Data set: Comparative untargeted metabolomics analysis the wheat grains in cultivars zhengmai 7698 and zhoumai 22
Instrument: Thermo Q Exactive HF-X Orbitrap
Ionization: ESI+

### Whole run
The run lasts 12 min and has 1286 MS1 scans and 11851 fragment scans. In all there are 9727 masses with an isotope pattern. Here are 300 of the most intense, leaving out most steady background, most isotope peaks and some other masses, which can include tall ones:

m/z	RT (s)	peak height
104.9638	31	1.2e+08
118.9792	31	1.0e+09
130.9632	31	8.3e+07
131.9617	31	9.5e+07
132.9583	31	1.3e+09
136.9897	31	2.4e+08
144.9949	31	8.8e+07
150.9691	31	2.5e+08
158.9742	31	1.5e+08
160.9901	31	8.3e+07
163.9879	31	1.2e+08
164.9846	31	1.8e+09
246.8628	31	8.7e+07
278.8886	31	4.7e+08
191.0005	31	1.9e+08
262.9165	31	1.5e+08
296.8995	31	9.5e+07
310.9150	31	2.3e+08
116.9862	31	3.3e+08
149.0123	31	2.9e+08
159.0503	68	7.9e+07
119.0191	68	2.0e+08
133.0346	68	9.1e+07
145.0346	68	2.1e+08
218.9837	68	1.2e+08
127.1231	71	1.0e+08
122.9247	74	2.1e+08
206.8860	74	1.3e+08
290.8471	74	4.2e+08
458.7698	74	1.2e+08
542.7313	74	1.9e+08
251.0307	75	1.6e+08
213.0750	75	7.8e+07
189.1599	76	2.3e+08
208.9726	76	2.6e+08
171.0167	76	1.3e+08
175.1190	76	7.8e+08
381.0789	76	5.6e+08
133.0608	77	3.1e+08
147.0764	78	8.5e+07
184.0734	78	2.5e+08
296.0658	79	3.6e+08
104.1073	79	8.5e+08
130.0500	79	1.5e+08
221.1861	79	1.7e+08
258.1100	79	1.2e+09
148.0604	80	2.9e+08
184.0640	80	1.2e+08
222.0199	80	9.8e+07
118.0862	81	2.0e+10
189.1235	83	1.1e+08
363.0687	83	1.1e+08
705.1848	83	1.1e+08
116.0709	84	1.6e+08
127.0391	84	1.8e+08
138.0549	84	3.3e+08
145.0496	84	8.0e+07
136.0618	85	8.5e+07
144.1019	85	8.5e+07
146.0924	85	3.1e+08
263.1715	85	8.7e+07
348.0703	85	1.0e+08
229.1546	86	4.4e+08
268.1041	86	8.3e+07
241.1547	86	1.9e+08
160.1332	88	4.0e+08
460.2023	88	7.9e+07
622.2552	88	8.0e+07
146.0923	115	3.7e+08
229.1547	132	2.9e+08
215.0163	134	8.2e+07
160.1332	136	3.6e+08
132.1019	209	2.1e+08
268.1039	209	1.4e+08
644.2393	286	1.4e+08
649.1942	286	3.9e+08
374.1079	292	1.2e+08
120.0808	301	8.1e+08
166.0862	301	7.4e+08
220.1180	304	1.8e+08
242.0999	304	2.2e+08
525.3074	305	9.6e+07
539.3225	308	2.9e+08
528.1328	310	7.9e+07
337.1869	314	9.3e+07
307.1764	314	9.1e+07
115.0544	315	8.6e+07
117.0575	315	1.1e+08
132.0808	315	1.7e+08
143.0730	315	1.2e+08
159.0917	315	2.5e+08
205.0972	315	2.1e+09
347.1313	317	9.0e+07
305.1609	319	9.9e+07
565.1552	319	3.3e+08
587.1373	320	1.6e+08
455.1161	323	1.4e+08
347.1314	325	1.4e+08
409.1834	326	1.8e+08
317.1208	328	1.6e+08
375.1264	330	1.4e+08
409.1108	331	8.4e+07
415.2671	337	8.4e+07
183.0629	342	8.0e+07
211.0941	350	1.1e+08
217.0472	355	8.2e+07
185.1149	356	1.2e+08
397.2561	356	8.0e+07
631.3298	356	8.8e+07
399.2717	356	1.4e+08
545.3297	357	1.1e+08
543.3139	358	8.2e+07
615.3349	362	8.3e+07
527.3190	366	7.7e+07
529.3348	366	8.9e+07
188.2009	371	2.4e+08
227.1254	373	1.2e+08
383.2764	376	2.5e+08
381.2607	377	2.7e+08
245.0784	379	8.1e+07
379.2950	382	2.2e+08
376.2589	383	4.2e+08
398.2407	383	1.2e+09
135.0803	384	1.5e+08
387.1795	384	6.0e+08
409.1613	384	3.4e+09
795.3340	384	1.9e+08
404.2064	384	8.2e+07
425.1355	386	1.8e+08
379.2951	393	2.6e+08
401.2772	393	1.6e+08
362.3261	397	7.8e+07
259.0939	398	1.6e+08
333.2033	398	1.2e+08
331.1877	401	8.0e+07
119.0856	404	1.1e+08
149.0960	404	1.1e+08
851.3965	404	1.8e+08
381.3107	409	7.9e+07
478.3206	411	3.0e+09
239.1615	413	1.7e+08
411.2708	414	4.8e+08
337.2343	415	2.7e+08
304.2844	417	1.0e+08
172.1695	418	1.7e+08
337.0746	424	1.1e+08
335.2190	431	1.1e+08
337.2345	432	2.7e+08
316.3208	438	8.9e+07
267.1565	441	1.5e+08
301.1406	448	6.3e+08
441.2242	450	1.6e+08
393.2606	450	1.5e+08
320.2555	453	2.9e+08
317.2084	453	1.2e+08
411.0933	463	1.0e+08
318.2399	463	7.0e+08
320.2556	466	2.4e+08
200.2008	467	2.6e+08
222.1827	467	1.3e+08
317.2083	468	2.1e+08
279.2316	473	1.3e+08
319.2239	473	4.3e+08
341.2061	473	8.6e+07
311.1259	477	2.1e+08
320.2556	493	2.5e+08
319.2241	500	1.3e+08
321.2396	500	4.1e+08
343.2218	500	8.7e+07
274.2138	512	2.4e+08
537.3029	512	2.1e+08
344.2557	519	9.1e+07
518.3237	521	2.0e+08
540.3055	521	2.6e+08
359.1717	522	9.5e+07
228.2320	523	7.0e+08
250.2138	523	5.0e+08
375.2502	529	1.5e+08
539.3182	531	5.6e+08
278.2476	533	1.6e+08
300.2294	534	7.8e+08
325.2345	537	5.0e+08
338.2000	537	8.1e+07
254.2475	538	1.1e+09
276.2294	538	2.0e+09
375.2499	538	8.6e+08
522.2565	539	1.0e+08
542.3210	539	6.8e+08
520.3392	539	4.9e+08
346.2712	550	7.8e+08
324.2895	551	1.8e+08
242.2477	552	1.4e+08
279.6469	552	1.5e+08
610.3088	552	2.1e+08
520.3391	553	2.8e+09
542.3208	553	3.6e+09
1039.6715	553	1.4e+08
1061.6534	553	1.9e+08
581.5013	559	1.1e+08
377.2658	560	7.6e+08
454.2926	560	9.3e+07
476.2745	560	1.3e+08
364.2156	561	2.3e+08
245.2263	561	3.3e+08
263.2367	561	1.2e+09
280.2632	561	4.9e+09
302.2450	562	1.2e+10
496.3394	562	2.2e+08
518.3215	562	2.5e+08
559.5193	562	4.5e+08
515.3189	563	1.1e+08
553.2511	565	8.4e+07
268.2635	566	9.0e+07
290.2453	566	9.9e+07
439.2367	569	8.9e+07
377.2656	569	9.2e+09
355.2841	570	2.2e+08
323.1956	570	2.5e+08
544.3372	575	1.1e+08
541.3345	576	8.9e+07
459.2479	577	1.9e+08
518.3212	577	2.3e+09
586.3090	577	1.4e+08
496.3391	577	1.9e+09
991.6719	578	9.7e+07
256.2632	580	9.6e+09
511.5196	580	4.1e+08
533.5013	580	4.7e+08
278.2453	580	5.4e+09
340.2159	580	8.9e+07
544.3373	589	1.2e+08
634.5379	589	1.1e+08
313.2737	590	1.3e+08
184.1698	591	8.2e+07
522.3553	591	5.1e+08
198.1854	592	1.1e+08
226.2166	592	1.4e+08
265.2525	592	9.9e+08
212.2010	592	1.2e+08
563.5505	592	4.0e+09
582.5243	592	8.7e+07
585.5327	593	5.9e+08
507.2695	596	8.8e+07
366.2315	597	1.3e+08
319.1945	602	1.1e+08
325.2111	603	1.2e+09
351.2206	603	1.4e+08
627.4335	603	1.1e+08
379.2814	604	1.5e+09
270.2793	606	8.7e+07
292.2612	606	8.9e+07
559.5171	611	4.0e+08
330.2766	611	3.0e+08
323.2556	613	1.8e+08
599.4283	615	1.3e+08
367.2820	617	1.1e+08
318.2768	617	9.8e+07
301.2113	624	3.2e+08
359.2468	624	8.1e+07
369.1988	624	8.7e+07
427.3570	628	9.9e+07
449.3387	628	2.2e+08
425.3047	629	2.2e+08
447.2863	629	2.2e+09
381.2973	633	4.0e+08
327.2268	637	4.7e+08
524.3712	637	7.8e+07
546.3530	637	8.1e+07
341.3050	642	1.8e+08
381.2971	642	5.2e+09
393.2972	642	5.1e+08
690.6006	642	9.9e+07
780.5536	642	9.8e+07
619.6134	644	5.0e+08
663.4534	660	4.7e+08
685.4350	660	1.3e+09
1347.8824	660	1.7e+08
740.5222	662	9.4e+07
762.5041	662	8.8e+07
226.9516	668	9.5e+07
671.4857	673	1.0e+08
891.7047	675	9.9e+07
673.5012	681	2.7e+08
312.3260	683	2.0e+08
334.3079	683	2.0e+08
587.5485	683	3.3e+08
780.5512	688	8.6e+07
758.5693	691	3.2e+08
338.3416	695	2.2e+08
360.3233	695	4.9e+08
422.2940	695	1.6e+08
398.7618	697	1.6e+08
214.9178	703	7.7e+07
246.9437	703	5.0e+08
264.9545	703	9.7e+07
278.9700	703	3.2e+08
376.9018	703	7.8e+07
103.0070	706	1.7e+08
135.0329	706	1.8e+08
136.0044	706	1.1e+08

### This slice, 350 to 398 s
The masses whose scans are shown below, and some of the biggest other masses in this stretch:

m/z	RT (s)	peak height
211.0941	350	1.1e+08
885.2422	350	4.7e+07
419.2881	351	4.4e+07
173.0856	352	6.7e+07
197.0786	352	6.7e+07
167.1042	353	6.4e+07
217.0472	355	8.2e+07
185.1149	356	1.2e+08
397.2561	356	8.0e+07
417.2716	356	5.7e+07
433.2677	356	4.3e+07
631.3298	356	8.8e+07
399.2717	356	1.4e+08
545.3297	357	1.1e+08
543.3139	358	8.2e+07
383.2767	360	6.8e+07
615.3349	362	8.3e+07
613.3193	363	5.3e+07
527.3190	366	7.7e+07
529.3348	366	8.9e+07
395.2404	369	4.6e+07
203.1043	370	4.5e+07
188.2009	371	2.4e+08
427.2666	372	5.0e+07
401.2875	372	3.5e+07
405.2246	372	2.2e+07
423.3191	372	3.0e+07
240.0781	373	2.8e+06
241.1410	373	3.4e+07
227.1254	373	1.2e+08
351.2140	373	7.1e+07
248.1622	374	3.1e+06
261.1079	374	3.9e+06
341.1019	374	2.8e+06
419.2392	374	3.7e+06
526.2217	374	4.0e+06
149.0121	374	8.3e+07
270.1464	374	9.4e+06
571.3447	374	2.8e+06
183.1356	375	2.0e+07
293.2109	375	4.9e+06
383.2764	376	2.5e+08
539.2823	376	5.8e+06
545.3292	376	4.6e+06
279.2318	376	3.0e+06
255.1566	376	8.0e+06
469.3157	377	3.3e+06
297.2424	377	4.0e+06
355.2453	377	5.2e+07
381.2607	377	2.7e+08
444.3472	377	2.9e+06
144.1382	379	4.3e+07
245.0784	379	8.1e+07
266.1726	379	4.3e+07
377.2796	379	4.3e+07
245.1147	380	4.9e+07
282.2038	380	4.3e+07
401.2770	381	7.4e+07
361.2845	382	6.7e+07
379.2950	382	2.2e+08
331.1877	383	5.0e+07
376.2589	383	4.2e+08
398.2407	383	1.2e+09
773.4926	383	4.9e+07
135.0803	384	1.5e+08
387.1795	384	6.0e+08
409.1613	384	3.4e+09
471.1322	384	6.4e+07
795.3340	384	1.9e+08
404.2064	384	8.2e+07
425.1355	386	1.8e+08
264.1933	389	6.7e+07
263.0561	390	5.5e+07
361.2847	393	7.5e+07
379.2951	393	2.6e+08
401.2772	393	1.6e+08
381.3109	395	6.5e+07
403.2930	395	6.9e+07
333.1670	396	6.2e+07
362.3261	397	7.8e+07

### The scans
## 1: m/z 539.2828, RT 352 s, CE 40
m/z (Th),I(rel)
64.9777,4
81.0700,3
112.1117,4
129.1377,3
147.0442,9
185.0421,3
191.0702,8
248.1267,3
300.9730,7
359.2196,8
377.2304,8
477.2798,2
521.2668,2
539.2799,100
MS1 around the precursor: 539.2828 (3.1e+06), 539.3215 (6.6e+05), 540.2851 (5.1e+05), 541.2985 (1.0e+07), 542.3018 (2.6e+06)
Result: Losses from the precursor: C6H10O5 to 377.2304, C6H12O6 to 359.2196. Low-mass fragments fit 81.0700 C6H9+. No confident formula. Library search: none.

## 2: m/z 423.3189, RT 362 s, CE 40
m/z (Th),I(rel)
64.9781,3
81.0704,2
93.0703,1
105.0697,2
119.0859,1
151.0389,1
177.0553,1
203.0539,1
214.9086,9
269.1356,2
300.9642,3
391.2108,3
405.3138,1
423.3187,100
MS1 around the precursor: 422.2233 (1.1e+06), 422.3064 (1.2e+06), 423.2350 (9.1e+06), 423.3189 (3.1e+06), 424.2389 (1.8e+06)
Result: Composition C22H44N2NaO4+; not identified further. Another ion of the same compound would help confirm this. The spectrum may be mixed.

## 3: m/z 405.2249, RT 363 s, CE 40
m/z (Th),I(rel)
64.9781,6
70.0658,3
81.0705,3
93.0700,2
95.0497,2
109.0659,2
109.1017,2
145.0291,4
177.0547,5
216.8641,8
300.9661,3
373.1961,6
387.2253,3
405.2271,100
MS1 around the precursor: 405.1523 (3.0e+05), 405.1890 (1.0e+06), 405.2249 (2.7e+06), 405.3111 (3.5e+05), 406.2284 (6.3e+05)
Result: Low-mass fragments fit 109.1017 C8H13+, 95.0497 C6H7O+, 93.0700 C7H9+, 81.0705 C6H9+, 70.0658 C4H8N+. Commonly read as 70.0658 (proline immonium), though other structures fit. No confident formula. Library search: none.

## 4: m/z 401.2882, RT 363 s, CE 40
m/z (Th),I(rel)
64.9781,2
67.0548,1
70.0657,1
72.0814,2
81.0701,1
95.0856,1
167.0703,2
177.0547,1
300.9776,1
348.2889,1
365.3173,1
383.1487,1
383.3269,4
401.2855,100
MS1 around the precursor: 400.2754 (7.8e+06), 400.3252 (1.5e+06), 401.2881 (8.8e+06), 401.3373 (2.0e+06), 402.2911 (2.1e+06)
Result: Low-mass fragments fit 95.0856 C7H11+, 81.0701 C6H9+, 72.0814 C4H10N+, 70.0657 C4H8N+, 67.0548 C5H7+. Commonly read as 70.0657 (proline immonium), though other structures fit. No confident formula. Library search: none.

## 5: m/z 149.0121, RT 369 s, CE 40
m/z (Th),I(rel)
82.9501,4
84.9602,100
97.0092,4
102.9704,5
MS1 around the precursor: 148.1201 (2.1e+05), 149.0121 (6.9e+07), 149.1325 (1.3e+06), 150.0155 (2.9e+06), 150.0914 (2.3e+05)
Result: Likely inorganic or metal-containing ion.

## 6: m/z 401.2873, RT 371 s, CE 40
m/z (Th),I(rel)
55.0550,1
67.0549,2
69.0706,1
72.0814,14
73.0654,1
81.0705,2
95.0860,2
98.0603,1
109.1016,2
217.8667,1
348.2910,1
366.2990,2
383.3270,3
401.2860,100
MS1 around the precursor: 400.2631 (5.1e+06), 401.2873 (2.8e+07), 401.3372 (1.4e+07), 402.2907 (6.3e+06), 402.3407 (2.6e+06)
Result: Tentatively isoleucylleucylarginine, CCC(C)C(N)C(=O)NC(CC(C)C)C(=O)NC(CCCN=C(N)N)C(=O)O or a related isomer (C18H36N6O4, [M+H]+). This spectrum alone may not be enough to confirm it.
Fragment ions:
55.0550 = C4H7+
67.0549 = C5H7+
69.0706 = C5H9+
72.0814 = C4H10N+
73.0654 = C4H9O+
81.0705 = C6H9+
95.0860 = C7H11+
98.0603 = C5H8NO+
109.1016 = C8H13+
401.2860 = C18H37N6O4+ (precursor)

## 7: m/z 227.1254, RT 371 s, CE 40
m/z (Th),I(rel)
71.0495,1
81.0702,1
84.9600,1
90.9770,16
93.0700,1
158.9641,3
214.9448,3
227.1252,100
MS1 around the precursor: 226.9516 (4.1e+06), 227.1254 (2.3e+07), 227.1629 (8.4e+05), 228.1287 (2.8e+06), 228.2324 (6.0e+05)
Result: Ion formula probably C10H20NaO4+. A better scan would help confirm this.

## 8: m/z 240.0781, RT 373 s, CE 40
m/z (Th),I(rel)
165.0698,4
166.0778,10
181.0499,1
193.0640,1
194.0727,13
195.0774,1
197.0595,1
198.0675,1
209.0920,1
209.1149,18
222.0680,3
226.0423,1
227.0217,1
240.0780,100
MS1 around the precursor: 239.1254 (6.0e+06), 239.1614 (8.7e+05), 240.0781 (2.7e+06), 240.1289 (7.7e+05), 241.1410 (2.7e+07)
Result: Losses from the precursor: H2O to 222.0680, CH2O2 to 194.0727, C2H2O3 to 166.0778. No confident formula. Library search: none.

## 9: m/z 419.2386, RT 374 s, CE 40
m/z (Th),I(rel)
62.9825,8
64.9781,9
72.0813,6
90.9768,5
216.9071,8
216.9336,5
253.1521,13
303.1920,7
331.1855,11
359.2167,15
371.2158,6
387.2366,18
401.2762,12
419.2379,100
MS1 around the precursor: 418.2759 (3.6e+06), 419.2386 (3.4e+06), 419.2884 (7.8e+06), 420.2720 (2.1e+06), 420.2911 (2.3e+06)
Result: Low-mass fragments fit 72.0813 C4H10N+. No confident formula. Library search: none. The spectrum may be mixed.

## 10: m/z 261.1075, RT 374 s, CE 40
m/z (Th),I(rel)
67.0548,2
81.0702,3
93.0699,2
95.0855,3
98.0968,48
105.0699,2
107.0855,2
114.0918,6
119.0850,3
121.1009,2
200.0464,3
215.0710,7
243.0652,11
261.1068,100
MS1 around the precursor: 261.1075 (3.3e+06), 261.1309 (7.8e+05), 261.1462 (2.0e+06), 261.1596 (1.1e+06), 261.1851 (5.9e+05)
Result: Low-mass fragments fit 114.0918 C6H12NO+, 98.0968 C6H12N+, 95.0855 C7H11+, 93.0699 C7H9+, 81.0702 C6H9+. No confident formula. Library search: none. The spectrum may be mixed.

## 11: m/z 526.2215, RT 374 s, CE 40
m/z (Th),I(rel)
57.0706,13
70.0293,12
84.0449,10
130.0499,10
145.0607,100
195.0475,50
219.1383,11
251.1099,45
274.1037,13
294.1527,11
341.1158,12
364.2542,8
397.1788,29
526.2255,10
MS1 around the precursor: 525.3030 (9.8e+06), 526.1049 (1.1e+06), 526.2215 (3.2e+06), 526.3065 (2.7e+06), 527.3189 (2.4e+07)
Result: Low-mass fragments fit 145.0607 C5H9N2O3+, 130.0499 C5H8NO3+, 84.0449 C4H6NO+, 70.0293 C3H4NO+, 57.0706 C4H9+. Tentative formulas, best first: C24H36N3O8S+ 0.29. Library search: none. The spectrum may be mixed.

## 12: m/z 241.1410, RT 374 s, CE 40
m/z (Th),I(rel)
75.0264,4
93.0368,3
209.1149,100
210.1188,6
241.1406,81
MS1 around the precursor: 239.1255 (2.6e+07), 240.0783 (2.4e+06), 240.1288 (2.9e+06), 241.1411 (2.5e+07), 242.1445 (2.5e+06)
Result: C11H22NaO4+; most likely C11H22O4 as [M+Na]+. No structure assigned.
Fragment ions:
209.1149 = C10H18NaO3+ (CH4O lost)
241.1406 = C11H22NaO4+ (precursor)

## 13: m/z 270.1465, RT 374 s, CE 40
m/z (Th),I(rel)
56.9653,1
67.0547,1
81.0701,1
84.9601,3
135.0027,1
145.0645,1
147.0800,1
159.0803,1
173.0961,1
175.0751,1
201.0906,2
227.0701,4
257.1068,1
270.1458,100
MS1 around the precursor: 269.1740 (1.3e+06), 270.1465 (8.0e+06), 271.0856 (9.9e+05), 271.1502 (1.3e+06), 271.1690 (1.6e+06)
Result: Low-mass fragments fit 81.0701 C6H9+, 67.0547 C5H7+. No confident formula. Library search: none.

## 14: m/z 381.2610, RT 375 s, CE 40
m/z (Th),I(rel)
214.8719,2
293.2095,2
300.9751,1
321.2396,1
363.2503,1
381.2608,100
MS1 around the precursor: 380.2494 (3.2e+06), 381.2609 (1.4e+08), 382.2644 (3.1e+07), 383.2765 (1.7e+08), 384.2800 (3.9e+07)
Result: Ion formula probably C20H38NaO5+.

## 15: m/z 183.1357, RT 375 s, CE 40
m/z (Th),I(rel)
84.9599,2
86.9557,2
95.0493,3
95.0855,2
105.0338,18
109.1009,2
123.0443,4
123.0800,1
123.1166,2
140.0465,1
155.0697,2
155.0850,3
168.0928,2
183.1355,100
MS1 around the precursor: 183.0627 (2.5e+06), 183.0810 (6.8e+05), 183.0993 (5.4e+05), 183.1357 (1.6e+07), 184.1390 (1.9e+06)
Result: Low-mass fragments fit 109.1009 C8H13+. No confident formula. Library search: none.

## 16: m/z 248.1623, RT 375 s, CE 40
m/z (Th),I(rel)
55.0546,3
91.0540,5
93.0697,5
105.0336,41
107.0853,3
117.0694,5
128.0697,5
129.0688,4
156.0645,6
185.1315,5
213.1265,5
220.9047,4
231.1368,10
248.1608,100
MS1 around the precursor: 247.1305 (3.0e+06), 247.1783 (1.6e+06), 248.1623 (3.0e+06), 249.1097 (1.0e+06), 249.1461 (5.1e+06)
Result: Losses from the precursor: NH3 to 231.1368, H2O + NH3 to 213.1265. Low-mass fragments fit 107.0853 C8H11+, 93.0697 C7H9+, 91.0540 C7H7+, 55.0546 C4H7+. No confident formula. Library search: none.

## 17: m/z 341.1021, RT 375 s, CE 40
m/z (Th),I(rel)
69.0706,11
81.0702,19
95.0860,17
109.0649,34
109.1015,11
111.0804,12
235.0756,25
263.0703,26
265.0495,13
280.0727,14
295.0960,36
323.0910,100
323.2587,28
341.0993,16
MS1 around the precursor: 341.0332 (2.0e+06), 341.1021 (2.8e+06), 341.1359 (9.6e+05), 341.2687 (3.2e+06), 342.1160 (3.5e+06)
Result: C19H17O6+; most likely C19H16O6 as [M+H]+. No structure assigned.
Fragment ions:
69.0706 = C5H9+
81.0702 = C6H9+
95.0860 = C7H11+
109.0649 = C7H9O+
111.0804 = C7H11O+
235.0756 = C16H11O2+ (C3H6O4 lost)
263.0703 = C17H11O3+ (C2H6O3 lost)
265.0495 = C16H9O4+ (C3H8O2 lost)
280.0727 = C17H12O4+•
323.0910 = C19H15O5+ (H2O lost)
341.0993 = C19H17O6+ (precursor)

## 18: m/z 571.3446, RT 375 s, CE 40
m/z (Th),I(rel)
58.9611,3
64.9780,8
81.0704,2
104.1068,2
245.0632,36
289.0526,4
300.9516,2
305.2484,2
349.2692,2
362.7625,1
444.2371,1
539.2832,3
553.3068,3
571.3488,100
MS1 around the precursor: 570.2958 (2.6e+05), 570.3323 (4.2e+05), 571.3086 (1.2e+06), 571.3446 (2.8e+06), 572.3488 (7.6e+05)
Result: Low-mass fragments fit 104.1068 C5H14NO+, 81.0704 C6H9+. No confident formula. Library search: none.

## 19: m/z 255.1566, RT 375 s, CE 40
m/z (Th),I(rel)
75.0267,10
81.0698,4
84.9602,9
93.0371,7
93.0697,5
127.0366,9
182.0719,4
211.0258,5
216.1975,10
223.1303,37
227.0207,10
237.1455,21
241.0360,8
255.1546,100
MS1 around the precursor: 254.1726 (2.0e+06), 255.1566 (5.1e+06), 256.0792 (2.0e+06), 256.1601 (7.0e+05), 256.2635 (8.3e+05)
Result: Losses from the precursor: CH4O to 223.1303. No confident formula. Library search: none.

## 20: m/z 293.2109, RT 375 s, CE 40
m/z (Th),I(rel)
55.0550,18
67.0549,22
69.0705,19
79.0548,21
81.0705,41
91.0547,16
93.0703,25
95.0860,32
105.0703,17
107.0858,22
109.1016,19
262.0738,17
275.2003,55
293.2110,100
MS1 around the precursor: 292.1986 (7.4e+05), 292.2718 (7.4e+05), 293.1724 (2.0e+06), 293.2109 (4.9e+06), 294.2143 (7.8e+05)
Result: Composition C18H29O3+; not identified further.
Fragment ions:
55.0550 = C4H7+
67.0549 = C5H7+
69.0705 = C5H9+
79.0548 = C6H7+
81.0705 = C6H9+
91.0547 = C7H7+
93.0703 = C7H9+
95.0860 = C7H11+ (C11H18O3 lost)
105.0703 = C8H9+ (C10H20O3 lost)
107.0858 = C8H11+ (C10H18O3 lost)
109.1016 = C8H13+ (C10H16O3 lost)
275.2003 = C18H27O2+ (H2O lost)
293.2110 = C18H29O3+ (precursor)

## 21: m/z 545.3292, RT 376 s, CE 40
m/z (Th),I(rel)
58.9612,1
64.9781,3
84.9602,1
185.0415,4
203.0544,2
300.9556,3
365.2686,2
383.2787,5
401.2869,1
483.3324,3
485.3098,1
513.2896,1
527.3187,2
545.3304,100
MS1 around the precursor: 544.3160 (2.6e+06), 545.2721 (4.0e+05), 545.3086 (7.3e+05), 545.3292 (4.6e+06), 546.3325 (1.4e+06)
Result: Ion formula probably C26H50NaO10+. Another ion of the same compound would help confirm this.

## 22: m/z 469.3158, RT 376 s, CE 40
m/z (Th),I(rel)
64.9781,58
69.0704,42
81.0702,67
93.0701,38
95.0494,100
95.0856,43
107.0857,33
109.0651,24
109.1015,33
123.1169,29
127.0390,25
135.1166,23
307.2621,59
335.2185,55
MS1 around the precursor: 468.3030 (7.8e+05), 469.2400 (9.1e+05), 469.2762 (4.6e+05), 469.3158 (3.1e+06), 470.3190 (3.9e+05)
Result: Low-mass fragments fit 135.1166 C10H15+, 127.0390 C6H7O3+, 123.1169 C9H15+, 109.1015 C8H13+, 109.0651 C7H9O+, 107.0857 C8H11+, 95.0856 C7H11+, 95.0494 C6H7O+, 93.0701 C7H9+, 81.0702 C6H9+, 69.0704 C5H9+. No confident formula. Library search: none.

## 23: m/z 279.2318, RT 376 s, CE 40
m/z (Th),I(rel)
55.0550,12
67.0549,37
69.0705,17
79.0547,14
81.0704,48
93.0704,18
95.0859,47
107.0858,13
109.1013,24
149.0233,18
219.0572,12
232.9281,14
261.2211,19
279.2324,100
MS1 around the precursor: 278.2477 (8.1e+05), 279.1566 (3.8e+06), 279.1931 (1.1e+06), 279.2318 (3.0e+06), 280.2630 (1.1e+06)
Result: Composition C18H31O2+; not identified further. Class: Fatty Acyls.
Fragment ions:
55.0550 = C4H7+
67.0549 = C5H7+
69.0705 = C5H9+
79.0547 = C6H7+
81.0704 = C6H9+ (C12H22O2 lost)
93.0704 = C7H9+ (C11H22O2 lost)
95.0859 = C7H11+ (C11H20O2 lost)
107.0858 = C8H11+ (C10H20O2 lost)
109.1013 = C8H13+ (C10H18O2 lost)
261.2211 = C18H29O+ (H2O lost)
279.2324 = C18H31O2+ (precursor)

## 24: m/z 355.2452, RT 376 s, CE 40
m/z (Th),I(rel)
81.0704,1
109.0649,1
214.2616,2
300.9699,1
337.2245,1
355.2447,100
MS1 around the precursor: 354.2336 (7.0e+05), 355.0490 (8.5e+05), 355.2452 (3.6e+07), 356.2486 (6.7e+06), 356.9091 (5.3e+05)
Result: Ion formula probably C18H36NaO5+. A better scan would help confirm this.

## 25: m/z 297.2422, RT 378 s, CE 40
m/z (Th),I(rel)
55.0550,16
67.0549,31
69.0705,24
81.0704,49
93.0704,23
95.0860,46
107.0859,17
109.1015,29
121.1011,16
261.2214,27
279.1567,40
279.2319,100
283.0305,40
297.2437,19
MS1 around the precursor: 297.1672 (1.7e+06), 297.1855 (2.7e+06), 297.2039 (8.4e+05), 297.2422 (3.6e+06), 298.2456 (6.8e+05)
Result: A weak lead: FA 18:1;O2, C18H34O4, [M+H-H2O]+. The spectrum may be mixed.
Fragment ions:
55.0550 = C4H7+
67.0549 = C5H7+
69.0705 = C5H9+
81.0704 = C6H9+
93.0704 = C7H9+
95.0860 = C7H11+
107.0859 = C8H11+ (C10H22O3 lost)
109.1015 = C8H13+ (C10H20O3 lost)
121.1011 = C9H13+ (C9H20O3 lost)
261.2214 = C18H29O+ (2 H2O lost)
279.2319 = C18H31O2+ (H2O lost)
297.2437 = C18H33O3+ (precursor)

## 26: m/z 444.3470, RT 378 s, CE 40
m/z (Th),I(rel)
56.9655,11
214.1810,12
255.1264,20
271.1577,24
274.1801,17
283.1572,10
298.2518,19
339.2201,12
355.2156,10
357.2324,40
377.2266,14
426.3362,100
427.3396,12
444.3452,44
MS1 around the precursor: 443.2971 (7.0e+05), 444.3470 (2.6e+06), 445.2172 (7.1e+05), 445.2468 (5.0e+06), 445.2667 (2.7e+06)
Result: Ion formula probably C28H46NO3+.
Fragment ions:
214.1810 = C12H24NO2+
271.1577 = C17H21NO2+•
274.1801 = C17H24NO2+ (C11H22O lost)
426.3362 = C28H44NO2+ (H2O lost)
444.3452 = C28H46NO3+ (precursor)

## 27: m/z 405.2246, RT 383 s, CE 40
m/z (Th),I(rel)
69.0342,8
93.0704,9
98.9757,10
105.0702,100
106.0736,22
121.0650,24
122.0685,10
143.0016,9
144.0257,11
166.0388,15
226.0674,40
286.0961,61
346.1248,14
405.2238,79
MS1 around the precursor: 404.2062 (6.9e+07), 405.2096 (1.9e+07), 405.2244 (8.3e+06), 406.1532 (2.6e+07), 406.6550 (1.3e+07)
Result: Ion formula probably C21H34NaO6+. A better scan would help confirm this. The spectrum may be mixed.

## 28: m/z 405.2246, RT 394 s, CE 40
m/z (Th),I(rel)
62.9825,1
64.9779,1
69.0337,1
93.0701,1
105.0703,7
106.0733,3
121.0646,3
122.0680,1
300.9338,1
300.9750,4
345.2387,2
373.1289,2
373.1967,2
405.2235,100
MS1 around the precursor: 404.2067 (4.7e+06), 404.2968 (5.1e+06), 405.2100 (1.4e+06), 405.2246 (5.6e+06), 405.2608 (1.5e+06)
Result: Ion formula probably C21H34NaO6+. Another ion of the same compound would help confirm this.

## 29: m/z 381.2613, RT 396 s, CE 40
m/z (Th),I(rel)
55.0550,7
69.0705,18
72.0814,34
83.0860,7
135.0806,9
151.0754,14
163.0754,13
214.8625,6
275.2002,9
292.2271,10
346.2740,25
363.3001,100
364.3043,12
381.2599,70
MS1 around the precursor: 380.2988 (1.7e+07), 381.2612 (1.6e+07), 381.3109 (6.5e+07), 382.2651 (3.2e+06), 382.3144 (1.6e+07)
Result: Low-mass fragments fit 135.0806 C9H11O+, 83.0860 C6H11+, 72.0814 C4H10N+, 69.0705 C5H9+, 55.0550 C4H7+. No confident formula. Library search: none. The spectrum may be mixed.

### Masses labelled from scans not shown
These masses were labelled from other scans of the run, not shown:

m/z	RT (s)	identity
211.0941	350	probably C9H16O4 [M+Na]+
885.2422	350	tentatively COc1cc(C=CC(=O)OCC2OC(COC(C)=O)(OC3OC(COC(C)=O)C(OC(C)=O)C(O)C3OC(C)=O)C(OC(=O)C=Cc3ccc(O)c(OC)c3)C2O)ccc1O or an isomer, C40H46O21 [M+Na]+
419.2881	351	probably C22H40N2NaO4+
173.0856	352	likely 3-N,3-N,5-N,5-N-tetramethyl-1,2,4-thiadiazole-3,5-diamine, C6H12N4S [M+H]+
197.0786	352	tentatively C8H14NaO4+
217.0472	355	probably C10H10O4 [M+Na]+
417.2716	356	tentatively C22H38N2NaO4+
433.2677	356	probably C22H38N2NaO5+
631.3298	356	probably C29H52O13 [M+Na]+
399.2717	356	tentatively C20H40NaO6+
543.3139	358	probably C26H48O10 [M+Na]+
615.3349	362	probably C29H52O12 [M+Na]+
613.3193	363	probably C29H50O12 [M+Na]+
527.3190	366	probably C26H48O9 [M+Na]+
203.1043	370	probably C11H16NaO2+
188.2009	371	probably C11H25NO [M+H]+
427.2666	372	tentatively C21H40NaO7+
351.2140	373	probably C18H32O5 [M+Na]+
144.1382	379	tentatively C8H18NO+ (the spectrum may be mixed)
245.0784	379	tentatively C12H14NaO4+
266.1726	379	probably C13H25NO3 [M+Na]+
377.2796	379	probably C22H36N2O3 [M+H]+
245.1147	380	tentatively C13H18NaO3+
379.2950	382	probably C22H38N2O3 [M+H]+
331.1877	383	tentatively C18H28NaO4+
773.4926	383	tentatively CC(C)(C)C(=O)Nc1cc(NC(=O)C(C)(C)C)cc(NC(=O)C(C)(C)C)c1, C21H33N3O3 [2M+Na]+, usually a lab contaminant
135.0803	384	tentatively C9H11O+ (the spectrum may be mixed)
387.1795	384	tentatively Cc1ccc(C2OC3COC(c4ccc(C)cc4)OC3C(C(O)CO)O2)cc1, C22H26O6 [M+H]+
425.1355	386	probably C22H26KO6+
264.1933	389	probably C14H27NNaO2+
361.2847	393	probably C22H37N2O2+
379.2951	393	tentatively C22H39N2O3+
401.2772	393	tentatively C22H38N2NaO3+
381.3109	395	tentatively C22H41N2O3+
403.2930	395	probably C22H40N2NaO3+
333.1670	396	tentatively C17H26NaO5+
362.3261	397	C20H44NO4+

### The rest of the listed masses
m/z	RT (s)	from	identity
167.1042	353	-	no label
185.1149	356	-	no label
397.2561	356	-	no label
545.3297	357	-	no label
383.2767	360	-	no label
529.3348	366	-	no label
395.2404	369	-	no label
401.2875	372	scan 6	tentatively isoleucylleucylarginine or an isomer, C18H36N6O4 [M+H]+
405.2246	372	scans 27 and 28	tentatively C21H34NaO6+ (the spectrum may be mixed)
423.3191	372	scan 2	probably C22H44N2NaO4+ (the spectrum may be mixed)
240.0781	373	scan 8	no label
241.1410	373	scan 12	probably C11H22O4 [M+Na]+
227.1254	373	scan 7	tentatively C10H20NaO4+
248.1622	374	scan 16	no label
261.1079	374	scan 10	no label
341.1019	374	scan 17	probably C19H16O6 [M+H]+
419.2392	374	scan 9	no label
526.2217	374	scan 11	no label
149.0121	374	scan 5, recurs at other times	probably an inorganic or metal-containing ion (perhaps background, or a peak's tail)
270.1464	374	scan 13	no label
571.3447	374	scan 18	no label
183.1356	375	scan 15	no label
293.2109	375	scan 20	C18H29O3+
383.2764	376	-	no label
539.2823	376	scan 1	no label
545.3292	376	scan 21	tentatively C26H50NaO10+
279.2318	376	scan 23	C18H31O2+
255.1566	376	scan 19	no label
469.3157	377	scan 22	no label
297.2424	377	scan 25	tentatively FA 18:1;O2, C18H34O4 [M+H-H2O]+ (the spectrum may be mixed)
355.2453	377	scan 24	tentatively C18H36NaO5+
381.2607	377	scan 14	tentatively C20H38NaO5+
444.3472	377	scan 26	tentatively C28H46NO3+
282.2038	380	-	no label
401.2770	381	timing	probably [M+Na]+ of the molecule that gives 379.2950 (C22H38N2O3)
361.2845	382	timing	probably [M+H-H2O]+ of the molecule that gives 379.2950 (C22H38N2O3)
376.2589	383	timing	probably [M+H]+ of the molecule that gives 773.4926 (C21H33N3O3), usually a lab contaminant
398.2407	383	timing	probably [M+Na]+ of the molecule that gives 773.4926 (C21H33N3O3), usually a lab contaminant
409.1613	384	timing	probably [M+Na]+ of the molecule that gives 387.1795 (C22H26O6)
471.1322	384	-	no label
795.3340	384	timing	probably [2M+Na]+ of the molecule that gives 387.1795 (C22H26O6)
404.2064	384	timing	probably [M+NH4]+ of the molecule that gives 387.1795 (C22H26O6)
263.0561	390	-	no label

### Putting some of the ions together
- At 382 s, 3 masses probably come from one molecule, C22H38N2O3: 379.2950 [M+H]+, 401.2770 [M+Na]+ and 361.2845 [M+H-H2O]+.
- At 383 s, 3 masses probably come from one molecule, tentatively CC(C)(C)C(=O)Nc1cc(NC(=O)C(C)(C)C)cc(NC(=O)C(C)(C)C)c1 (C21H33N3O3), usually a lab contaminant: 773.4926 [2M+Na]+, 376.2589 [M+H]+ and 398.2407 [M+Na]+.
- At 384 s, 4 masses probably come from one molecule, tentatively Cc1ccc(C2OC3COC(c4ccc(C)cc4)OC3C(C(O)CO)O2)cc1 (C22H26O6): 387.1795 [M+H]+, 409.1613 [M+Na]+, 404.2064 [M+NH4]+ and 795.3340 [2M+Na]+.